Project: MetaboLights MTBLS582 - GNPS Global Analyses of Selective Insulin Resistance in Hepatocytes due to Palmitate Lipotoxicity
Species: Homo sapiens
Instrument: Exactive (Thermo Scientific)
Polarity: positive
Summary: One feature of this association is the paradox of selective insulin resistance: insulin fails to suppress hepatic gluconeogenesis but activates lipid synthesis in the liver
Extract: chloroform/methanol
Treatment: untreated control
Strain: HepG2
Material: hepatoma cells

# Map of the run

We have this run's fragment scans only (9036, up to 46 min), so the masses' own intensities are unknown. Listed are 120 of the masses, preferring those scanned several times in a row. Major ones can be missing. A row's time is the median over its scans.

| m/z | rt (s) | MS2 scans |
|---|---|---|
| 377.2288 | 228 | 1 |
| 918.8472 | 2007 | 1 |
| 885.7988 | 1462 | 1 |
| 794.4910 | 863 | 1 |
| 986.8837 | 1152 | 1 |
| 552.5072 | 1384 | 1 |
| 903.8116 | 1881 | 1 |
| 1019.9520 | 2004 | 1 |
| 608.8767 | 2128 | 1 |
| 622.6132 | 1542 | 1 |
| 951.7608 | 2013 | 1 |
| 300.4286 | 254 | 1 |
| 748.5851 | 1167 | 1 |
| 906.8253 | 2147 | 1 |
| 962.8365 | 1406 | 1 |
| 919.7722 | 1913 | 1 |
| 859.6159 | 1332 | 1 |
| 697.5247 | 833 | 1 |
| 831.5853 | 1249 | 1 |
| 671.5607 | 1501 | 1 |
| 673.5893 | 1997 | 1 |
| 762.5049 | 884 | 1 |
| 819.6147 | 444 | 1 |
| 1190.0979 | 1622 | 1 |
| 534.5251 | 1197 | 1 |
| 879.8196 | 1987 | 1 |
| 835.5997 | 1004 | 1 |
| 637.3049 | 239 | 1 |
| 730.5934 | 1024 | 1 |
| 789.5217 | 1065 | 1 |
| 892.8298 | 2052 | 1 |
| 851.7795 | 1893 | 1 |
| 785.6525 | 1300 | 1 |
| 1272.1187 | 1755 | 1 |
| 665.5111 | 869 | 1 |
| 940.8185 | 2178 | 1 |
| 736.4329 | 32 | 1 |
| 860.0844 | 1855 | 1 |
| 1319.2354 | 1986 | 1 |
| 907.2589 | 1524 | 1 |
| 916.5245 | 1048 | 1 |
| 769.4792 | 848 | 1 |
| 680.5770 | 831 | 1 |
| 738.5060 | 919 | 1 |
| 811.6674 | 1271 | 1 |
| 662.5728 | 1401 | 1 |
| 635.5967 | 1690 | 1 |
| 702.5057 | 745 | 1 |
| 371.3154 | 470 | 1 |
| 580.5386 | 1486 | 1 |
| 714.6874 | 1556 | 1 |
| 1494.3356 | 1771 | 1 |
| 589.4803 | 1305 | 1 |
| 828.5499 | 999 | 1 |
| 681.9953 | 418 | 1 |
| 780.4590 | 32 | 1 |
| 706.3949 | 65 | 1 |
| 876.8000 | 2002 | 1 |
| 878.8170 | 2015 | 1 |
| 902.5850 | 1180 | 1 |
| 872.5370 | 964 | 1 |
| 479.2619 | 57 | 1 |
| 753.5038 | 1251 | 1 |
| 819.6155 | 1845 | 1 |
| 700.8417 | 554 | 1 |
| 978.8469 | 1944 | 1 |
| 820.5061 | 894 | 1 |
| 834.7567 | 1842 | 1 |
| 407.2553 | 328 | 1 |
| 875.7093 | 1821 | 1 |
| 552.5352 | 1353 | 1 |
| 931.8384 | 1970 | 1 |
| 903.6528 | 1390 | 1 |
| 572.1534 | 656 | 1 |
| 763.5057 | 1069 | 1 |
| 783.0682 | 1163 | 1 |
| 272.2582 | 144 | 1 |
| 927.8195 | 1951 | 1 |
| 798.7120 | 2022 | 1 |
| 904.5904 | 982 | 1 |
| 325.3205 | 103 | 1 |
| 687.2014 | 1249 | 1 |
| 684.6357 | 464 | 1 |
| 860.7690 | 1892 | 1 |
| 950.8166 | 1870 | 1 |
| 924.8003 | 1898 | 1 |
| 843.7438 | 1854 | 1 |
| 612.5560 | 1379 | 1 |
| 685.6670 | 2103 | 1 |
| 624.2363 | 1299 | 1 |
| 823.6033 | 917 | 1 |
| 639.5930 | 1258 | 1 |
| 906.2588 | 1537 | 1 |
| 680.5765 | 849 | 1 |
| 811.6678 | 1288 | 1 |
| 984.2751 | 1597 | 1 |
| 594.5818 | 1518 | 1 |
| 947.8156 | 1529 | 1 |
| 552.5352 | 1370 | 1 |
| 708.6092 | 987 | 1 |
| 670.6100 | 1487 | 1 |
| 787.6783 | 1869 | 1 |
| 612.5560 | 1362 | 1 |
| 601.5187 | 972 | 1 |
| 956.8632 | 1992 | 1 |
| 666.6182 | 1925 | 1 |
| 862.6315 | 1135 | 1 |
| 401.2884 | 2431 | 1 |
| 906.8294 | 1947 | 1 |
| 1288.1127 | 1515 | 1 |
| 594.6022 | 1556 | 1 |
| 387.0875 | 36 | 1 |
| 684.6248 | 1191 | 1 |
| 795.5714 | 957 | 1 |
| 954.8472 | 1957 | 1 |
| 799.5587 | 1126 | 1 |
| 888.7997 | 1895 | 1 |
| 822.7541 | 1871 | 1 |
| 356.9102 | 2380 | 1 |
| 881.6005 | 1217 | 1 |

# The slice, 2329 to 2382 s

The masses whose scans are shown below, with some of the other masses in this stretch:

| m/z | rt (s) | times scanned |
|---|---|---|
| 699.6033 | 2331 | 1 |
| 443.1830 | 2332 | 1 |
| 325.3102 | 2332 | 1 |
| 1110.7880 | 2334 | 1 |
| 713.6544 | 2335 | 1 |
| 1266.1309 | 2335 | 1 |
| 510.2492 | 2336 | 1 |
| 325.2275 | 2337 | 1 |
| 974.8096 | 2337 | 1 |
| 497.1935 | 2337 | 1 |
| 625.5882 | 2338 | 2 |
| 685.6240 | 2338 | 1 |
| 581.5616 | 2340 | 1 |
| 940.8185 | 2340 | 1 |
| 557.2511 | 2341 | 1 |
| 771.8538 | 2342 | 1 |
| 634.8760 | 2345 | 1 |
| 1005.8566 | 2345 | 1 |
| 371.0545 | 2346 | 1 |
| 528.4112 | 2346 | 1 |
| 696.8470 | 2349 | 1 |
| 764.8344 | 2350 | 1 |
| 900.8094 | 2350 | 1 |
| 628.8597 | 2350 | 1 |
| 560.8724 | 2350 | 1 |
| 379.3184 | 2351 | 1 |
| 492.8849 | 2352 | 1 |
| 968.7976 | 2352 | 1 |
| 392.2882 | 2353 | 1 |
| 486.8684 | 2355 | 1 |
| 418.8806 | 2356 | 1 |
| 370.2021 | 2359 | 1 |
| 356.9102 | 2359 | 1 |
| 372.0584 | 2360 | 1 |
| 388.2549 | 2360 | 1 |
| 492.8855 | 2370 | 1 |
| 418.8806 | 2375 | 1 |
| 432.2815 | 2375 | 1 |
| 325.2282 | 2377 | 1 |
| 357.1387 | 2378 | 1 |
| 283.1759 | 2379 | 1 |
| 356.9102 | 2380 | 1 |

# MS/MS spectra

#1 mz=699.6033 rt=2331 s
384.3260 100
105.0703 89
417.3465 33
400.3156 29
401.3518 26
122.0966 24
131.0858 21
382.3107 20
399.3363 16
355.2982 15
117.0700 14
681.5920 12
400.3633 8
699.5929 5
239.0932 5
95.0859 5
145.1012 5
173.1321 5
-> Assigned ions: 131.0858 C10H11+, 122.0966 C8H12N+, 105.0703 C8H9+. Ion formula probably C44H79N2O4+.
Structure candidates for C44H78N2O4 [M+H]+, most likely first: CCCCCCC(O)CC=CCCCCCCCC(=O)NCc1cccc(CNC(=O)CCCCCCCCCCC(O)CCCCCC)c1 (in silico): 0.15; not listed: 0.85

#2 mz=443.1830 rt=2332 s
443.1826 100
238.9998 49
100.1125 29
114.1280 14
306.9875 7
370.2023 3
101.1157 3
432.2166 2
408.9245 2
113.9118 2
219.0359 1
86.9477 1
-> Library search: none. No formula scored well. Small ions: 114.1280 C7H16N+, 100.1125 C6H14N+.

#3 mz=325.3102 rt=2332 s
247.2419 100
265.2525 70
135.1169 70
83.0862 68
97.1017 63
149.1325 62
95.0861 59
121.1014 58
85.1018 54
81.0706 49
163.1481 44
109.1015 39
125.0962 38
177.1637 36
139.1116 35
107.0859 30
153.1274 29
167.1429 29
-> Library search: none. No formula scored well. Small ions: 121.1014 C9H13+, 97.1017 C7H13+, 95.0861 C7H11+, 85.1018 C6H13+, 83.0862 C6H11+.

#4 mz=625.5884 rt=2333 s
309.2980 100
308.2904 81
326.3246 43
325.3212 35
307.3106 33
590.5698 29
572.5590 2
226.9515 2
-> Composition C38H77N2O4+; not identified further. This scan alone may not settle the call. Some main peaks are unassigned, so the spectrum may be mixed.

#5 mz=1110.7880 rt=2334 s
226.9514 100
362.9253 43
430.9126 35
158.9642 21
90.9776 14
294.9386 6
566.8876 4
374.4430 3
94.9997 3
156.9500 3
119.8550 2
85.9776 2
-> Reads as salt cluster ion.

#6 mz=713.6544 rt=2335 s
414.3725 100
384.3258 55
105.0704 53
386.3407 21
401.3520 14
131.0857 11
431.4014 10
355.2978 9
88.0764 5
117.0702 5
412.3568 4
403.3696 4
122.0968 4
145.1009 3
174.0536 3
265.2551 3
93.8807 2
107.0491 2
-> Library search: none. No formula scored well. Small ions: 131.0857 C10H11+, 105.0704 C8H9+, 88.0764 C4H10NO+.

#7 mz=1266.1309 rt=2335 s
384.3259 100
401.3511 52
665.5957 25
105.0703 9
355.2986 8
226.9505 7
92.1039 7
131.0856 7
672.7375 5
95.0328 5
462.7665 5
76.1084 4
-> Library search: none. No formula scored well. Small ions: 131.0856 C10H11+, 105.0703 C8H9+.

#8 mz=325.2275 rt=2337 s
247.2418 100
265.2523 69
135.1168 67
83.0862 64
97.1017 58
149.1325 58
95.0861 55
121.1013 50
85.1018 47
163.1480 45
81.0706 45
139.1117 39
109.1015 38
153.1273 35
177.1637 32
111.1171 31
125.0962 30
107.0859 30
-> Assigned ions: 135.1168 C10H15+, 83.0862 C6H11+. Composition C21H29N2O+; not identified further.

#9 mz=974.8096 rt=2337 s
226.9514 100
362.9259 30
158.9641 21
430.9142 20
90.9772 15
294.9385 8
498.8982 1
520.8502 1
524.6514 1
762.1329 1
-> Reads as salt cluster ion.

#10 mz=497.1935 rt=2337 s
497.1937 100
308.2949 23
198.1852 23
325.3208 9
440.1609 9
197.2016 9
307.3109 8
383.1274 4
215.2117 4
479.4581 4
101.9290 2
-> Composition C29H30NaO6+; not identified further. Another ion of the same compound would help confirm this.

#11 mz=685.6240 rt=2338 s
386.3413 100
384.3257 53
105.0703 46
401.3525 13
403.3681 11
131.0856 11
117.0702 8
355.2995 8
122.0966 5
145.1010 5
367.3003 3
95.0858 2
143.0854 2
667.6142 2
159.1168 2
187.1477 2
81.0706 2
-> Assigned product ions: 131.0856 C10H11+, 105.0703 C8H9+. Ion formula probably C44H81N2O3+.

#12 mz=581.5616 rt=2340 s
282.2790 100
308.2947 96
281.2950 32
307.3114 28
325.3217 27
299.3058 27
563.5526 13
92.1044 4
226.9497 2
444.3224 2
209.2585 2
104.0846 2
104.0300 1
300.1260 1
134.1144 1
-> Fragments: 563.5526 C36H71N2O2+, 325.3217 C20H41N2O+, 307.3114 C20H39N2+, 299.3058 C18H39N2O+. C36H73N2O3+; most likely C36H72N2O3 as [M+H]+. No structure assigned.

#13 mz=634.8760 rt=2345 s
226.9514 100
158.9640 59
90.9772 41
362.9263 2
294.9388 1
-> Reads as salt cluster ion.

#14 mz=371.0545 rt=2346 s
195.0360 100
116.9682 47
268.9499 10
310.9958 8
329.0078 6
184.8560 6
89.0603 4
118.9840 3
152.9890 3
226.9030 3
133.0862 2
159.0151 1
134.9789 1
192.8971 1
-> Reads as metal adduct ion.

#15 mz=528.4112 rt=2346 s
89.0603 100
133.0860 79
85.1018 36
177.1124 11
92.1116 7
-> Assigned ions: 133.0860 C6H13O3+, 89.0603 C4H9O2+. [M+NH4]+ of C26H54O9; a weak lead is CCCCCCCCCCOCCOCCOCCOCCOCCOCCOCCOCCO or something close to it. Class: Organooxygen compounds.
Structure candidates for C26H54O9 [M+NH4]+, most likely first: CCCCCCCCCCOCCOCCOCCOCCOCCOCCOCCOCCO: 0.47; CC(C)CCCCCCCOCCOCCOCCOCCOCCOCCOCCOCCO: 0.08; CCCCCC(CCC)COCCOCCOCCOCCOCCOCCOCCOCCO: 0.04; not listed: 0.41

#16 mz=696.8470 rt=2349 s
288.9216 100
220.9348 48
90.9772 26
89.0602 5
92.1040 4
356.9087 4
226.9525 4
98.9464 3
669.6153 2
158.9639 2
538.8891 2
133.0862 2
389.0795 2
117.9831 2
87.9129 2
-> Reads as inorganic or metal-containing ion.

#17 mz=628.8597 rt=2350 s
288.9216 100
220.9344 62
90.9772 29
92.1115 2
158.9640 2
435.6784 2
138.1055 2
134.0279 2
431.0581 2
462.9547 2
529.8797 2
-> Reads as inorganic or metal-containing ion.

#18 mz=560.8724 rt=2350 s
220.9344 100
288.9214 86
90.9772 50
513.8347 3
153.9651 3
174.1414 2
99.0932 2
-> Reads as inorganic or metal-containing ion.

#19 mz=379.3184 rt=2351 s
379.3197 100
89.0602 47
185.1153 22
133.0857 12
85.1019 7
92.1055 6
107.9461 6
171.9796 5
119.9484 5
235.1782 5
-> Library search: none. No formula scored well. Small ions: 89.0602 C4H9O2+, 85.1019 C6H13+.

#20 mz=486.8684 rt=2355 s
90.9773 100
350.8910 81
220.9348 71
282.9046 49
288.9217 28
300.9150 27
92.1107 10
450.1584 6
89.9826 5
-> Reads as inorganic or metal-containing ion.

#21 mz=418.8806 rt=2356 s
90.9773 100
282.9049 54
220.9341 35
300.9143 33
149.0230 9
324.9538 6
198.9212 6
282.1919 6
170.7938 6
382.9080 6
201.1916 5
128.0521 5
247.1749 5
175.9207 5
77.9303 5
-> Reads as inorganic or metal-containing ion.

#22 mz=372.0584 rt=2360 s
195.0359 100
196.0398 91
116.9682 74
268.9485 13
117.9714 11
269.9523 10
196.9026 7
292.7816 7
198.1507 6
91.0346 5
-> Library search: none. Tentative formulas, best first: C16H16FKN3O2S+, score 0.48.

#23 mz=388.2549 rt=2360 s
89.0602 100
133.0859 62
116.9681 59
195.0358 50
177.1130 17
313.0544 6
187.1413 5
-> Assigned ions: 177.1130 C8H17O4+, 133.0859 C6H13O3+, 89.0602 C4H9O2+. Likely Octaethylene glycol, OCCOCCOCCOCCOCCOCCOCCOCCO (C16H34O9, [M+NH4]+). Class: Organooxygen compounds.
Structure candidates for C16H34O9 [M+NH4]+, most likely first: Octaethylene glycol, OCCOCCOCCOCCOCCOCCOCCOCCO: 0.79; not listed: 0.21

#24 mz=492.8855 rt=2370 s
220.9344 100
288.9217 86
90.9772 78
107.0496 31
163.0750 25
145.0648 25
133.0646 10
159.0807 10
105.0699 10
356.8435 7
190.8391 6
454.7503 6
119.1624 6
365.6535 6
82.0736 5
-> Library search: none. No formula scored well. Small ions: 159.0807 C11H11O+, 145.0648 C10H9O+, 107.0496 C7H7O+, 105.0699 C8H9+.

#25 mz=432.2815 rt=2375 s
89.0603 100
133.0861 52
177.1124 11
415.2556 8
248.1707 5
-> Assigned product ions: 415.2556 C18H39O10+, 177.1124 C8H17O4+, 133.0861 C6H13O3+, 89.0603 C4H9O2+. Tentatively Nonaethylene glycol, OCCOCCOCCOCCOCCOCCOCCOCCOCCO (C18H38O10, [M+NH4]+). Class: Organooxygen compounds.
Structure candidates for C18H38O10 [M+NH4]+, most likely first: Nonaethylene glycol, OCCOCCOCCOCCOCCOCCOCCOCCOCCO: 0.55; not listed: 0.45

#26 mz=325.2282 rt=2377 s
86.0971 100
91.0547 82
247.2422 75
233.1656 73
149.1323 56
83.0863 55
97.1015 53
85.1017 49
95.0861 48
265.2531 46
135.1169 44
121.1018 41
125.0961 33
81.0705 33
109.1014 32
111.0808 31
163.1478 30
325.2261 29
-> Likely Denatonium, CC[N+](CC)(CC(=O)Nc1c(C)cccc1C)Cc1ccccc1 (C21H29N2O, [M]+). This scan alone may not settle the call.
Structure candidates for C21H29N2O [M]+, most likely first: Denatonium, CC[N+](CC)(CC(=O)Nc1c(C)cccc1C)Cc1ccccc1: 0.74; not listed: 0.26

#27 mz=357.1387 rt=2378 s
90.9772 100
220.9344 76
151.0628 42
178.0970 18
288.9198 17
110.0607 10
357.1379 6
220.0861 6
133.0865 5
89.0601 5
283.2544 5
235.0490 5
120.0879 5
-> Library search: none. No formula scored well. Small ions: 133.0865 C6H13O3+, 110.0607 C6H8NO+, 89.0601 C4H9O2+.

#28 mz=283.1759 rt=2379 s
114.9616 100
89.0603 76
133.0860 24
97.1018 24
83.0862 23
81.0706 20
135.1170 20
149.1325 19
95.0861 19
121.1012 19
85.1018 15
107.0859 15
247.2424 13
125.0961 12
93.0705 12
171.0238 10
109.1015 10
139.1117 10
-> Ion formula probably C12H27O7+. Possibly formed in the source.

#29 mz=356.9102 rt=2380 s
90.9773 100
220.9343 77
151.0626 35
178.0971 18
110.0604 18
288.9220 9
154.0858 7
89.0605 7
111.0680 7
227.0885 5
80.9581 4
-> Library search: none. No formula scored well. Small ions: 110.0604 C6H8NO+, 89.0605 C4H9O2+.

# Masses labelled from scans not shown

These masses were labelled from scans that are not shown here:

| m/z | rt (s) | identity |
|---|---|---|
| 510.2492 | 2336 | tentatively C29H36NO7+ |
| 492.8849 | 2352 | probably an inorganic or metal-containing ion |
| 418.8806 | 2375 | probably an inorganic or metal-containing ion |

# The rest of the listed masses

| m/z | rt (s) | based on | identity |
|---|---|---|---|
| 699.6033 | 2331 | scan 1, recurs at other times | tentatively C44H79N2O4+ (perhaps background, or a peak's tail) |
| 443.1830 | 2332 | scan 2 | not assigned |
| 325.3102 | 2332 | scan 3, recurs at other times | not assigned (perhaps background, or a peak's tail) |
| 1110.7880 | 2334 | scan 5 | probably a salt cluster ion |
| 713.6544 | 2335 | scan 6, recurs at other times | not assigned (perhaps background, or a peak's tail) |
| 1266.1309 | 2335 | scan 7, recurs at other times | not assigned (perhaps background, or a peak's tail) |
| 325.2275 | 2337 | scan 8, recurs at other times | C21H29N2O+ (perhaps background, or a peak's tail) |
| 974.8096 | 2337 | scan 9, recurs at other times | probably a salt cluster ion (perhaps background, or a peak's tail) |
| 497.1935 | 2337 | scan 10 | probably C29H30NaO6+ |
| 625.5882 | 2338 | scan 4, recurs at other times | probably C38H77N2O4+ (the spectrum may be mixed) (perhaps background, or a peak's tail) |
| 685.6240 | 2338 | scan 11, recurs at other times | tentatively C44H81N2O3+ (perhaps background, or a peak's tail) |
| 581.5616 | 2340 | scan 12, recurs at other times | probably C36H72N2O3 [M+H]+ (perhaps background, or a peak's tail) |
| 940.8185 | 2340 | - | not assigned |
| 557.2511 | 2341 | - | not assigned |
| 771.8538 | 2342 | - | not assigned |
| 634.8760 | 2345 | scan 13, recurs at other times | probably a salt cluster ion (perhaps background, or a peak's tail) |
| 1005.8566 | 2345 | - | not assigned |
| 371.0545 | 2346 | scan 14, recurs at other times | probably a metal adduct ion (perhaps background, or a peak's tail) |
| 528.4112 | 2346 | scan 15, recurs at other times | tentatively CCCCCCCCCCOCCOCCOCCOCCOCCOCCOCCOCCO or an isomer, C26H54O9 [M+NH4]+, usually a lab contaminant (perhaps background, or a peak's tail) |
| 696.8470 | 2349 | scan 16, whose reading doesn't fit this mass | not assigned |
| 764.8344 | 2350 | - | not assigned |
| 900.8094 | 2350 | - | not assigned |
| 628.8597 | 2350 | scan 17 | probably an inorganic or metal-containing ion |
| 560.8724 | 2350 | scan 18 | probably an inorganic or metal-containing ion |
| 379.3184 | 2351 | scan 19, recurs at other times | not assigned (perhaps background, or a peak's tail) |
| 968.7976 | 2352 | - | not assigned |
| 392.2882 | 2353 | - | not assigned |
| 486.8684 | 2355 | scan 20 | probably an inorganic or metal-containing ion |
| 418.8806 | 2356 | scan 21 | probably an inorganic or metal-containing ion |
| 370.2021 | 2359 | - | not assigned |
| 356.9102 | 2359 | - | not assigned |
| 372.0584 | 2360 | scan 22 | not assigned |
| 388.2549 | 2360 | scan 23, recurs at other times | likely Octaethylene glycol, C16H34O9 [M+NH4]+, usually a lab contaminant (perhaps background, or a peak's tail) |
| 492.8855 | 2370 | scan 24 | not assigned |
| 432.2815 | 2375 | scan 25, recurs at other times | tentatively Nonaethylene glycol, C18H38O10 [M+NH4]+, usually a lab contaminant (perhaps background, or a peak's tail) |
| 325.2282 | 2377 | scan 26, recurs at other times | likely Denatonium, C21H29N2O [M]+, usually a lab contaminant (perhaps background, or a peak's tail) |
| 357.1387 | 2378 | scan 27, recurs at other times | not assigned (perhaps background, or a peak's tail) |
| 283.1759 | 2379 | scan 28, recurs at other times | tentatively C12H27O7+ (perhaps background, or a peak's tail) |
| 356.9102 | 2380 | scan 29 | not assigned |